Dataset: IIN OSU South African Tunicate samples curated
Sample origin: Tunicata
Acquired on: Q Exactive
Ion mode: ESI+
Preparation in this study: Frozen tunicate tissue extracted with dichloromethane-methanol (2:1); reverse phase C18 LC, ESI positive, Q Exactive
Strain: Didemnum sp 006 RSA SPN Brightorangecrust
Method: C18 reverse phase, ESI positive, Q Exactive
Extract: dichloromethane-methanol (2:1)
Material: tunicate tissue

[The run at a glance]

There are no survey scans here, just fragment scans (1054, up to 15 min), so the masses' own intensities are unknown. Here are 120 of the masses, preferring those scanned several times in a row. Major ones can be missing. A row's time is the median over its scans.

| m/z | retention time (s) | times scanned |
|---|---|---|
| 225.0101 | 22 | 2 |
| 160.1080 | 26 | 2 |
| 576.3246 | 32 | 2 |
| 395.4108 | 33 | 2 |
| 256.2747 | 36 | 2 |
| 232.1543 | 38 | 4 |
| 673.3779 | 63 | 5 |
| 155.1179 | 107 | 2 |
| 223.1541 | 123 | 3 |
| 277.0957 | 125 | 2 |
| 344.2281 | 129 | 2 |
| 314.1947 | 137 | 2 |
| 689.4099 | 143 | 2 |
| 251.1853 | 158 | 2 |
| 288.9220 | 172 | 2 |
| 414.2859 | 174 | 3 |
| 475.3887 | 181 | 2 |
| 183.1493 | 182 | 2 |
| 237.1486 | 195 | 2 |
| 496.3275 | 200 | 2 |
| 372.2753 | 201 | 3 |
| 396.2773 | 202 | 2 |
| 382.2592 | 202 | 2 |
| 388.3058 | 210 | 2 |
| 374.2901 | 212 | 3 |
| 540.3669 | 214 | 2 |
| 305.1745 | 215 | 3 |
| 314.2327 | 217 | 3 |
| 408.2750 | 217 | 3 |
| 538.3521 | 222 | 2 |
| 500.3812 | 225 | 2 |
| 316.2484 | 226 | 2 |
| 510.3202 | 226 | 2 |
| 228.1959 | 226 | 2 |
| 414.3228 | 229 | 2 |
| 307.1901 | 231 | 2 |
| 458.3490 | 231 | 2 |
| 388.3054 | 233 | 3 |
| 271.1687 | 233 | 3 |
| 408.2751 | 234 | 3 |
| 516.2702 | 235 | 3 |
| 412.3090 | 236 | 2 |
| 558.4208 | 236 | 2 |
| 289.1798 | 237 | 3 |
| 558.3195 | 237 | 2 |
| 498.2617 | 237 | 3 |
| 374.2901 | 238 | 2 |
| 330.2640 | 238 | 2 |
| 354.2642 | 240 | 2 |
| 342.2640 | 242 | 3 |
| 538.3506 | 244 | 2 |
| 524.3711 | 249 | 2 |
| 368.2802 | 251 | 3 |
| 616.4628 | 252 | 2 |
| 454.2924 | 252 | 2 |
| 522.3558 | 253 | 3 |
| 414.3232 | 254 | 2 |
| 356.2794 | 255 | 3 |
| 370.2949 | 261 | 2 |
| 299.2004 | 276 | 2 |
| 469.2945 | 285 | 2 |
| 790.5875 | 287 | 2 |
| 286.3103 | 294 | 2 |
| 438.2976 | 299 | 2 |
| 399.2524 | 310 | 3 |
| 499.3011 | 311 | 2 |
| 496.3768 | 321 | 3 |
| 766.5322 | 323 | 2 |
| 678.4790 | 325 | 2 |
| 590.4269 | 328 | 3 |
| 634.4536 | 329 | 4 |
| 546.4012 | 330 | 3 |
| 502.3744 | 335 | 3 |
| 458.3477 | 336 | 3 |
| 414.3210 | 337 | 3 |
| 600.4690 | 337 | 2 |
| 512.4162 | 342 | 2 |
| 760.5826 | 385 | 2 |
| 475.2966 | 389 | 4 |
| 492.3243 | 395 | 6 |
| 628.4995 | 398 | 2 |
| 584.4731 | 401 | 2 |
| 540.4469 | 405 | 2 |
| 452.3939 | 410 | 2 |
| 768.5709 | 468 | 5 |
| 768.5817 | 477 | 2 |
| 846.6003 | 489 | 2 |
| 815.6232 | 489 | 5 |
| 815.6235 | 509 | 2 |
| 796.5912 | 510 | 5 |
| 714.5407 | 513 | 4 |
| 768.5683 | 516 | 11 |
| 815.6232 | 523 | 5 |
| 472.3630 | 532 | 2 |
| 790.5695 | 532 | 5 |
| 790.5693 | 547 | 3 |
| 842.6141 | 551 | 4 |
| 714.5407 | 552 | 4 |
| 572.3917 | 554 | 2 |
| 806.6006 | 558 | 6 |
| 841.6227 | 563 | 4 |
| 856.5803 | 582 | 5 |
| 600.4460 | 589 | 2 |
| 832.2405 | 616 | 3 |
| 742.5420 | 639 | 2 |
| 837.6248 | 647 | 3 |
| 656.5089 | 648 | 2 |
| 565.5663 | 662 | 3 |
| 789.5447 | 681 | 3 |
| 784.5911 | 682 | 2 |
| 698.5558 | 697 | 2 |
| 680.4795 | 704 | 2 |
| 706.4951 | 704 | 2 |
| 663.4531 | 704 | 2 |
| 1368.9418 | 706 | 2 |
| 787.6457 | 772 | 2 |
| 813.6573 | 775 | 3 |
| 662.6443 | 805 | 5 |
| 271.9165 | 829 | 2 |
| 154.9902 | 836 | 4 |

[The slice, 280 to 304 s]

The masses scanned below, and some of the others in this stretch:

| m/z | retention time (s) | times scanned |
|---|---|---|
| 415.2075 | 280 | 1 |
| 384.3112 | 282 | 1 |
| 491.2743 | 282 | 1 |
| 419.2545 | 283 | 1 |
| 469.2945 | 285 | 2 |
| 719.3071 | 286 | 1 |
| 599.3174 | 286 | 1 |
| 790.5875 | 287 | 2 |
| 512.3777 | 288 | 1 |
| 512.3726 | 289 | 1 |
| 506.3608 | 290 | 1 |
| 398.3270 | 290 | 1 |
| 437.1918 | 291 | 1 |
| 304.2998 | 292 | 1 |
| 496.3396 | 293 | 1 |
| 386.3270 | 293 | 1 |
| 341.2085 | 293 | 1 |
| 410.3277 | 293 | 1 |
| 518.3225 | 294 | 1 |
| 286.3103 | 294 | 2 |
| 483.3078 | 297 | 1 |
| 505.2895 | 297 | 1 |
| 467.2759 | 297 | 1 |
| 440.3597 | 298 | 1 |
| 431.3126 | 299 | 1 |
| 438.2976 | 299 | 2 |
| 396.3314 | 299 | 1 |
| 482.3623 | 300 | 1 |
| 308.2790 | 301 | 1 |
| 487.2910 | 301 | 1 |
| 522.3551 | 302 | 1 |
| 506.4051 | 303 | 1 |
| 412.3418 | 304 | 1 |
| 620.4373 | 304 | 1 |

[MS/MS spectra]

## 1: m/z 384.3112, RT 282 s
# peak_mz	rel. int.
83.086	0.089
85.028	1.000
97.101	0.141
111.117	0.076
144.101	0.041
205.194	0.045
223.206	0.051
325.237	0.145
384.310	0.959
Fragments are those of a acylcarnitine. Mass fits CAR 15:1, C22H41NO4, as [M+H]+.
Fragment ions: 384.310 = C22H42NO4+ precursor | 325.237 = C19H33O4+ | 223.206 = C15H27O+ | 205.194 = C15H25+ | 144.101 = C7H14NO2+ | 111.117 = C8H15+ | 97.101 = C7H13+ | 85.028 = C4H5O2+ | 83.086 = C6H11+

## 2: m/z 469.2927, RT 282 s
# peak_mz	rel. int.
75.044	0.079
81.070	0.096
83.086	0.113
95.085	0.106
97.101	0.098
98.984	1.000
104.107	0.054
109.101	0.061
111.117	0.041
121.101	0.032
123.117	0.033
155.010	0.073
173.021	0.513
Tentatively the lipid LPG O-16:1 (C22H45O8P, [M+H]+). (p = 0.58).
Fragment ions: 173.021 = C3H10O6P+ | 155.010 = C3H8O5P+ | 111.117 = C8H15+ | 109.101 = C8H13+ | 98.984 = H4O4P+ | 97.101 = C7H13+ | 95.085 = C7H11+ | 83.086 = C6H11+ | 81.070 = C6H9+ | 75.044 = C3H7O2+

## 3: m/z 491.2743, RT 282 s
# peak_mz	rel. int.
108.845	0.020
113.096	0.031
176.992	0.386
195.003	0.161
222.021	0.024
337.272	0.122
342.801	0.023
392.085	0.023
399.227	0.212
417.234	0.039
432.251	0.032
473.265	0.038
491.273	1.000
Tentatively the lipid LPG O-16:1 (C22H45O8P, [M+Na]+). (p = 0.58).
Fragment ions: 491.273 = C22H45NaO8P+ precursor | 473.265 = C22H43NaO7P+ | 399.227 = C19H37NaO5P+ | 195.003 = C3H9NaO6P+ | 176.992 = C3H7NaO5P+ | 113.096 = C7H13O+

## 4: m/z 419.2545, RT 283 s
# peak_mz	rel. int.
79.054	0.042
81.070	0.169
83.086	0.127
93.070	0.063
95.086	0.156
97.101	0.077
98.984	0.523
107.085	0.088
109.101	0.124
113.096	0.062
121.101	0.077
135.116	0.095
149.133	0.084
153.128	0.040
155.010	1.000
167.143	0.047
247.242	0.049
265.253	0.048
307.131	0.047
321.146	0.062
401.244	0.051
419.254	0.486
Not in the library, but it fragments like LPA 18:1 offset by -18.0106 = -H2O. Ion formula C21H40O6P+. The formula is firmer than the structure.
Fragment ions: 419.254 = C21H40O6P+ precursor | 265.253 = C18H33O+ | 247.242 = C18H31+ | 155.010 = C3H8O5P+ | 149.133 = C11H17+ | 135.116 = C10H15+ | 121.101 = C9H13+ | 109.101 = C8H13+ | 107.085 = C8H11+ | 98.984 = H4O4P+ | 97.101 = C7H13+ | 95.086 = C7H11+ | 93.070 = C7H9+ | 83.086 = C6H11+ | 81.070 = C6H9+ | 79.054 = C6H7+

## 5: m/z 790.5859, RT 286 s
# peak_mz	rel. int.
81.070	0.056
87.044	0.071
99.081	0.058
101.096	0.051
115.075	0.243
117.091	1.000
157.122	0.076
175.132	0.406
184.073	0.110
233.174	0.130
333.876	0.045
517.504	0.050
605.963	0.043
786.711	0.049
[M+NH4]+ of C39H80O14, probably CC(O)COC(C)COC(C)COC(C)COC(C)COC(C)COC(C)COC(C)COC(C)COC(C)COC(C)COC(C)COC(C)CO. (p = 0.75). Class: Organooxygen compounds.
Fragment ions: 233.174 = C12H25O4+ | 175.132 = C9H19O3+ | 157.122 = C9H17O2+ | 117.091 = C6H13O2+ | 115.075 = C6H11O2+ | 101.096 = C6H13O+ | 99.081 = C6H11O+ | 87.044 = C4H7O2+ | 81.070 = C6H9+
Possible structures for C39H80O14 [M+NH4]+ (probability): CC(O)COC(C)COC(C)COC(C)COC(C)COC(C)COC(C)COC(C)COC(C)COC(C)COC(C)COC(C)COC(C)CO (75%) | other (25%)

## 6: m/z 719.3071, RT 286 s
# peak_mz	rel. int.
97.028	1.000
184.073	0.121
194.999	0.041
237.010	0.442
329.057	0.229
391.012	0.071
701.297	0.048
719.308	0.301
By mass alone: 97.028 C5H5O2+. Ranked ion formulas (unconfirmed): C41H43N4O8+, score 0.19. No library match.

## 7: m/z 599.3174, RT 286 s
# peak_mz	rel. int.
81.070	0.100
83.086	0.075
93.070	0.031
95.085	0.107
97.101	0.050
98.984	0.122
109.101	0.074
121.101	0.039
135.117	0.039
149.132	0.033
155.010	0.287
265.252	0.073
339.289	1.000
[M+H]+ of LPI 18:1, C27H51O12P. (p = 0.93).
Fragment ions: 339.289 = C21H39O3+ | 265.252 = C18H33O+ | 155.010 = C3H8O5P+ | 109.101 = C8H13+ | 98.984 = H4O4P+ | 97.101 = C7H13+ | 95.085 = C7H11+ | 83.086 = C6H11+ | 81.070 = C6H9+

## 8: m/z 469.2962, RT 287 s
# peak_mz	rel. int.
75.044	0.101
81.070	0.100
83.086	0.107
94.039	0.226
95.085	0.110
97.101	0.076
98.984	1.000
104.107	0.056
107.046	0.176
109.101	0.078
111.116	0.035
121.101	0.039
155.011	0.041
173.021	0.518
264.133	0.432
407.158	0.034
By mass alone: 109.101 C8H13+, 104.107 C5H14NO+, 97.101 C7H13+, 95.085 C7H11+, 83.086 C6H11+, 81.070 C6H9+, 75.044 C3H7O2+. No formula scored well. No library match.

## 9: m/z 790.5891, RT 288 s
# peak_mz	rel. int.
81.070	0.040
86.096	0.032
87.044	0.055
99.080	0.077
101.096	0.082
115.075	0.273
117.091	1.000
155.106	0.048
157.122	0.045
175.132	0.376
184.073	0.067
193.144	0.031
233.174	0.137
[M+NH4]+ of C39H80O14, probably CC(O)COC(C)COC(C)COC(C)COC(C)COC(C)COC(C)COC(C)COC(C)COC(C)COC(C)COC(C)COC(C)CO. (p = 0.75). Class: Organooxygen compounds.
Fragment ions: 233.174 = C12H25O4+ | 175.132 = C9H19O3+ | 157.122 = C9H17O2+ | 155.106 = C9H15O2+ | 117.091 = C6H13O2+ | 115.075 = C6H11O2+ | 101.096 = C6H13O+ | 99.080 = C6H11O+ | 87.044 = C4H7O2+ | 81.070 = C6H9+
Possible structures for C39H80O14 [M+NH4]+ (probability): CC(O)COC(C)COC(C)COC(C)COC(C)COC(C)COC(C)COC(C)COC(C)COC(C)COC(C)COC(C)COC(C)CO (75%) | other (25%)

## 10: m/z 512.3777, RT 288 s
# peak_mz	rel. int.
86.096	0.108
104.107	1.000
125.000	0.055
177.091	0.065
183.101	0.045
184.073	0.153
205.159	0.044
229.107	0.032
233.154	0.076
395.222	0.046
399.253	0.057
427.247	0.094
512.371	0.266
By mass alone: 104.107 C5H14NO+, 86.096 C5H12N+. Often a marker: 104.107 (choline); isomers are possible. Ranked ion formulas (unconfirmed): C29H54NO4S+, score 0.11. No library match.

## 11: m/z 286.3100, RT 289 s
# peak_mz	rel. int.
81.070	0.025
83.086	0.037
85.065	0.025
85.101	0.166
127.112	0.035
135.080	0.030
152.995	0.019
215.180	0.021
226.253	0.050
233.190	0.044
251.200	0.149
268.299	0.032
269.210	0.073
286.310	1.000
Ion C18H40NO+, likely [M+H]+ of C18H39NO; structure open. (p = 0.86).
Fragment ions: 286.310 = C18H40NO+ precursor | 268.299 = C18H38N+ | 226.253 = C15H32N+ | 127.112 = C8H15O+ | 85.101 = C6H13+ | 85.065 = C5H9O+ | 83.086 = C6H11+ | 81.070 = C6H9+

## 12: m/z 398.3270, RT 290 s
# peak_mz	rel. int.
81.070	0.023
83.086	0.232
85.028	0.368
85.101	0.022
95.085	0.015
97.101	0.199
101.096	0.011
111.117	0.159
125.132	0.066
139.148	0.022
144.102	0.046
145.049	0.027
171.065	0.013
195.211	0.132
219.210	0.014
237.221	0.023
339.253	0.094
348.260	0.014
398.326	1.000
acylcarnitine; CAR 16:1; C23H43NO4; [M+H]+.
Fragment ions: 398.326 = C23H44NO4+ precursor | 339.253 = C20H35O4+ | 237.221 = C16H29O+ | 195.211 = C14H27+ | 145.049 = C6H9O4+ | 144.102 = C7H14NO2+ | 139.148 = C10H19+ | 125.132 = C9H17+ | 111.117 = C8H15+ | 97.101 = C7H13+ | 95.085 = C7H11+ | 85.101 = C6H13+ | 85.028 = C4H5O2+ | 83.086 = C6H11+ | 81.070 = C6H9+

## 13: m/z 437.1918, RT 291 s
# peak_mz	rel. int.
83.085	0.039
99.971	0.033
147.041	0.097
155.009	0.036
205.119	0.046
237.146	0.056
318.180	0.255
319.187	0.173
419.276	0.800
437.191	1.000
Best ion formula, uncertain: C24H30NaO6+. This ion alone may not settle the call.

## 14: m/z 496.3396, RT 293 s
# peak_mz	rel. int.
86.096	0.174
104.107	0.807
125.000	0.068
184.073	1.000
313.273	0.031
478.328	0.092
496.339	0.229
Fragments are those of a lysophosphatidylcholine. Mass fits LPC 16:0, C24H50NO7P, as [M+H]+.
Fragment ions: 496.339 = C24H51NO7P+ precursor | 478.328 = C24H49NO6P+ | 184.073 = C5H15NO4P+ | 125.000 = C2H6O4P+ | 104.107 = C5H14NO+ | 86.096 = C5H12N+

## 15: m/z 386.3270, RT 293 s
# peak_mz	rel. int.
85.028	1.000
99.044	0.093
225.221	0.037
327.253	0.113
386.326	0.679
[M+H]+ of CAR 15:0, C22H43NO4 (rule-based lipid annotation).
Fragment ions: 386.326 = C22H44NO4+ precursor | 327.253 = C19H35O4+ | 99.044 = C5H7O2+ | 85.028 = C4H5O2+

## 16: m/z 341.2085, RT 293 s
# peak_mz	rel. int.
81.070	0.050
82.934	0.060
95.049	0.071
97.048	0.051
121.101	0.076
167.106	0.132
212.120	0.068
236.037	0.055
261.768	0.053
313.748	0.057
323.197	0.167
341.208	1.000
Best ion formula, uncertain: C20H30NaO3+. (p = 0.71).
Fragment ions: 341.208 = C20H30NaO3+ precursor | 323.197 = C20H28NaO2+ | 167.106 = C10H15O2+ | 121.101 = C9H13+ | 95.049 = C6H7O+ | 81.070 = C6H9+
Possible structures for C20H30O3 [M+Na]+ (probability): (Ent-7alpha)-7-Hydroxy-8(14),15-pimaradien-19-oic acid, C=CC1(C)C=C2C(O)CC3C(C)(C(=O)O)CCCC3(C)C2CC1 (11%) | other (89%)

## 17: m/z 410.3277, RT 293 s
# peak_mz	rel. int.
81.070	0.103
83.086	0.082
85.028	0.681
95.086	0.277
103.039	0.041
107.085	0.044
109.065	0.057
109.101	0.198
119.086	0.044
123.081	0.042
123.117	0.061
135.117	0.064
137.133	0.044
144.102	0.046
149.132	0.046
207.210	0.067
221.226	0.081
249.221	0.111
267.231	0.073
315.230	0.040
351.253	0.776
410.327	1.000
Fragments are those of a acylcarnitine. Mass fits CAR 17:2, C24H43NO4, as [M+H]+.
Fragment ions: 410.327 = C24H44NO4+ precursor | 351.253 = C21H35O4+ | 315.230 = C21H31O2+ | 267.231 = C17H31O2+ | 249.221 = C17H29O+ | 221.226 = C16H29+ | 207.210 = C15H27+ | 149.132 = C11H17+ | 144.102 = C7H14NO2+ | 137.133 = C10H17+ | 135.117 = C10H15+ | 123.117 = C9H15+ | 123.081 = C8H11O+ | 119.086 = C9H11+ | 109.101 = C8H13+ | 109.065 = C7H9O+ | 107.085 = C8H11+ | 103.039 = C4H7O3+ | 95.086 = C7H11+ | 85.028 = C4H5O2+ | 83.086 = C6H11+ | 81.070 = C6H9+

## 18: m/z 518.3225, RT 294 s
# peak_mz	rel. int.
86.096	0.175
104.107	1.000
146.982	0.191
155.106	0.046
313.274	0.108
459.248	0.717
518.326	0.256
Appears at about the same time as scan 14, and together they fit one molecule, C24H50NO7P, as [M+H]+ there and [M+Na]+ here. Lipid LPC 16:0 (C24H50NO7P, [M+Na]+), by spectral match.
Fragment ions: 518.326 = C24H50NNaO7P+ precursor | 459.248 = C21H41NaO7P+ | 313.274 = C19H37O3+ | 146.982 = C2H5NaO4P+ | 104.107 = C5H14NO+ | 86.096 = C5H12N+

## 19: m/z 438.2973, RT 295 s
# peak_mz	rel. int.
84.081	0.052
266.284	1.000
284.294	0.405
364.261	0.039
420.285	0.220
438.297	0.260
[M+H]+ of LPE O-16:1, C21H44NO6P; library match, given at the level the spectrum supports. (ether lysophosphatidylethanolamine).
Fragment ions: 438.297 = C21H45NO6P+ precursor | 420.285 = C21H43NO5P+ | 364.261 = C18H39NO4P+ | 284.294 = C18H38NO+ | 266.284 = C18H36N+ | 84.081 = C5H10N+

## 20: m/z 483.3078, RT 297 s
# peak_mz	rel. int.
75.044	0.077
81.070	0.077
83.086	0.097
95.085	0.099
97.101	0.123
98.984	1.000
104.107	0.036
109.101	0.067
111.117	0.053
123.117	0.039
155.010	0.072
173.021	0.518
Best ion formula, uncertain: C23H48O8P+. This ion alone may not settle the call. (p = 0.83).
Fragment ions: 173.021 = C3H10O6P+ | 155.010 = C3H8O5P+ | 111.117 = C8H15+ | 109.101 = C8H13+ | 98.984 = H4O4P+ | 97.101 = C7H13+ | 95.085 = C7H11+ | 83.086 = C6H11+ | 81.070 = C6H9+ | 75.044 = C3H7O2+

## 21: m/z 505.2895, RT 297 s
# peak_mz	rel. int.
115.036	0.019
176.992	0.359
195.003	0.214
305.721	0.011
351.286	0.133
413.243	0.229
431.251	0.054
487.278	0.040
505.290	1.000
Tentatively the lipid LPG O-17:1 (C23H47O8P, [M+Na]+). (p = 0.51).
Fragment ions: 505.290 = C23H47NaO8P+ precursor | 487.278 = C23H45NaO7P+ | 431.251 = C20H41NaO6P+ | 413.243 = C20H39NaO5P+ | 351.286 = C20H40NaO3+ | 195.003 = C3H9NaO6P+ | 176.992 = C3H7NaO5P+ | 115.036 = C3H8NaO3+

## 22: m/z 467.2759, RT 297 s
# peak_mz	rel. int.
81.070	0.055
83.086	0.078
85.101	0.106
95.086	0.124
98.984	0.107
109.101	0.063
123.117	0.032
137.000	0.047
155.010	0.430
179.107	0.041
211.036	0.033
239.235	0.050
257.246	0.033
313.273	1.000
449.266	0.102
Best ion formula, uncertain: C22H44O8P+. (p = 0.68).
Fragment ions: 449.266 = C22H42O7P+ | 313.273 = C19H37O3+ | 179.107 = C11H15O2+ | 155.010 = C3H8O5P+ | 137.000 = C3H6O4P+ | 109.101 = C8H13+ | 98.984 = H4O4P+ | 95.086 = C7H11+ | 85.101 = C6H13+ | 83.086 = C6H11+ | 81.070 = C6H9+

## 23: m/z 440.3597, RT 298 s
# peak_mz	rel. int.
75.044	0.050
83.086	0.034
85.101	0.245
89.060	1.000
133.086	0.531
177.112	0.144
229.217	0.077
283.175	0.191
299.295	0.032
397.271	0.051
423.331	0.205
Ion C22H50NO7+, likely [M+NH4]+ of C22H46O7; structure open. (p = 0.99). Class: Organooxygen compounds.
Fragment ions: 423.331 = C22H47O7+ | 283.175 = C12H27O7+ | 229.217 = C14H29O2+ | 177.112 = C8H17O4+ | 133.086 = C6H13O3+ | 89.060 = C4H9O2+ | 85.101 = C6H13+ | 75.044 = C3H7O2+
Possible structures for C22H46O7 [M+NH4]+ (probability): CCCCCCCCCCOCCOCCOCCOCCOCCOCCO (45%) | CC(C)CCCCCCCOCCOCCOCCOCCOCCOCCO (6%) | other (49%)

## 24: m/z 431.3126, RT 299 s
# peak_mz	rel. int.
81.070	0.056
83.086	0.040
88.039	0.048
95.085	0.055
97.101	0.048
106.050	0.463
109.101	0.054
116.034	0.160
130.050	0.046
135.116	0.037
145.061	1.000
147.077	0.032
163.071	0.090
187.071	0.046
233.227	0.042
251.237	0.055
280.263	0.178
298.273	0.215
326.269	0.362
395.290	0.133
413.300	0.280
Ion C22H43N2O6+, likely [M+H]+ of C22H42N2O6; structure open. (p = 0.99). Class: Carboxylic acids and derivatives.
Fragment ions: 413.300 = C22H41N2O5+ | 395.290 = C22H39N2O4+ | 326.269 = C19H36NO3+ | 298.273 = C18H36NO2+ | 280.263 = C18H34NO+ | 251.237 = C17H31O+ | 233.227 = C17H29+ | 187.071 = C7H11N2O4+ | 163.071 = C5H11N2O4+ | 145.061 = C5H9N2O3+ | 130.050 = C5H8NO3+ | 116.034 = C4H6NO3+ | 109.101 = C8H13+ | 106.050 = C3H8NO3+ | 97.101 = C7H13+ | 95.085 = C7H11+ | 88.039 = C3H6NO2+ | 81.070 = C6H9+

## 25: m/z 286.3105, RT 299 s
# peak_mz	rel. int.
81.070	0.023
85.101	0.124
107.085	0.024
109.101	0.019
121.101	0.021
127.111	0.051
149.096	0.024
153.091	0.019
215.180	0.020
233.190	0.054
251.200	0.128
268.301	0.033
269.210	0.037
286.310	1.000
Ion C18H40NO+, likely [M+H]+ of C18H39NO; structure open.

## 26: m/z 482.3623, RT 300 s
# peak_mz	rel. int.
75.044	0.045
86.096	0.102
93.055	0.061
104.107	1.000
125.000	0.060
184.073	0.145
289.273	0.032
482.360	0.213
LPC O-16:0, C24H52NO6P, [M+H]+ (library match).
Fragment ions: 482.360 = C24H53NO6P+ precursor | 184.073 = C5H15NO4P+ | 125.000 = C2H6O4P+ | 104.107 = C5H14NO+ | 86.096 = C5H12N+ | 75.044 = C3H7O2+

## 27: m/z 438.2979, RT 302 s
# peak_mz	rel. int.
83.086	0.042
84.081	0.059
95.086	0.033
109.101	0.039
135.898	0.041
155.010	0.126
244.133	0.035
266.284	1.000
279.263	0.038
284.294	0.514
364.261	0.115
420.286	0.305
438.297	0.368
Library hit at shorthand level: LPE O-16:1 | C21H44NO6P | [M+H]+. The chain is known only by its carbons and double bonds. Class: ether lysophosphatidylethanolamine.
Fragment ions: 438.297 = C21H45NO6P+ precursor | 420.286 = C21H43NO5P+ | 364.261 = C18H39NO4P+ | 284.294 = C18H38NO+ | 266.284 = C18H36N+ | 155.010 = C3H8O5P+ | 95.086 = C7H11+ | 84.081 = C5H10N+ | 83.086 = C6H11+

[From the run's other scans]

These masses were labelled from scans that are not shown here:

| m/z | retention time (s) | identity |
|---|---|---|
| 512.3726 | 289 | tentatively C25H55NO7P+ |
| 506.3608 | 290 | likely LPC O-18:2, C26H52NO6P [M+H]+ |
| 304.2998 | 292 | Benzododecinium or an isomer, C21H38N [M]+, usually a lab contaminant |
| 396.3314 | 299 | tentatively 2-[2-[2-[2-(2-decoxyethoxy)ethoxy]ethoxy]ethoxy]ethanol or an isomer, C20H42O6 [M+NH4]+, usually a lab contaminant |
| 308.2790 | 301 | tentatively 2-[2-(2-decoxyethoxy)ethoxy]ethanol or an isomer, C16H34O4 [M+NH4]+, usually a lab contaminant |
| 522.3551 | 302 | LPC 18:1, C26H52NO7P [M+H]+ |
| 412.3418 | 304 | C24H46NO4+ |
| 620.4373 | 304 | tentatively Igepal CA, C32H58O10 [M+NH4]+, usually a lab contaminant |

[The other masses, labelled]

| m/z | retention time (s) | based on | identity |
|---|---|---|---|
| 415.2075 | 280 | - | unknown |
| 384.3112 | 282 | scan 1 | CAR 15:1, C22H41NO4 [M+H]+ |
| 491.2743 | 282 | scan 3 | tentatively LPG O-16:1, C22H45O8P [M+Na]+ |
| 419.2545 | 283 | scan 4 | C21H40O6P+ |
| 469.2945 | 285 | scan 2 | tentatively LPG O-16:1, C22H45O8P [M+H]+ |
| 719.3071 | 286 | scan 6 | unknown |
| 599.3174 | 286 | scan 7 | LPI 18:1, C27H51O12P [M+H]+ |
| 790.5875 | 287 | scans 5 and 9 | likely CC(O)COC(C)COC(C)COC(C)COC(C)COC(C)COC(C)COC(C)COC(C)COC(C)COC(C)COC(C)COC(C)CO, C39H80O14 [M+NH4]+, usually a lab contaminant |
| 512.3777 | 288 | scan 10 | unknown |
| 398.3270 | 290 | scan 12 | CAR 16:1, C23H43NO4 [M+H]+ |
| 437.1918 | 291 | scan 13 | tentatively C24H30NaO6+ |
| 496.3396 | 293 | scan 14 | LPC 16:0, C24H50NO7P [M+H]+ |
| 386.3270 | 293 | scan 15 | CAR 15:0, C22H43NO4 [M+H]+ |
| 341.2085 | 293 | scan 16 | tentatively C20H30NaO3+ |
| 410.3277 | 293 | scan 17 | CAR 17:2, C24H43NO4 [M+H]+ |
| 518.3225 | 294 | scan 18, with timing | probably [M+Na]+ of the molecule that gives 496.3396 (LPC 16:0) |
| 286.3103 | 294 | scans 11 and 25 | probably C18H39NO [M+H]+ |
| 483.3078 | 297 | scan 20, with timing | probably [M+H]+ of the molecule that gives 505.2895 (tentatively LPG O-17:1) |
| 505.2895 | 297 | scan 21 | tentatively LPG O-17:1, C23H47O8P [M+Na]+ |
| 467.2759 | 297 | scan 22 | tentatively C22H44O8P+ |
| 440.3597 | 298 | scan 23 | probably C22H46O7 [M+NH4]+ |
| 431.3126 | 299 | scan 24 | probably C22H42N2O6 [M+H]+ |
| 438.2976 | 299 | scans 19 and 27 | putatively LPE O-16:1, C21H44NO6P [M+H]+ |
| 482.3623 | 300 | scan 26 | putatively LPC O-16:0, C24H52NO6P [M+H]+ |
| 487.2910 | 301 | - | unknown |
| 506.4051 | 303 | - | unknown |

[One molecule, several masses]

- At 293 s, 2 masses probably come from one molecule, LPC 16:0 (C24H50NO7P): 496.3396 [M+H]+ and 518.3225 [M+Na]+.
- At 297 s, 2 masses probably come from one molecule, tentatively LPG O-17:1 (C23H47O8P): 505.2895 [M+Na]+ and 483.3078 [M+H]+.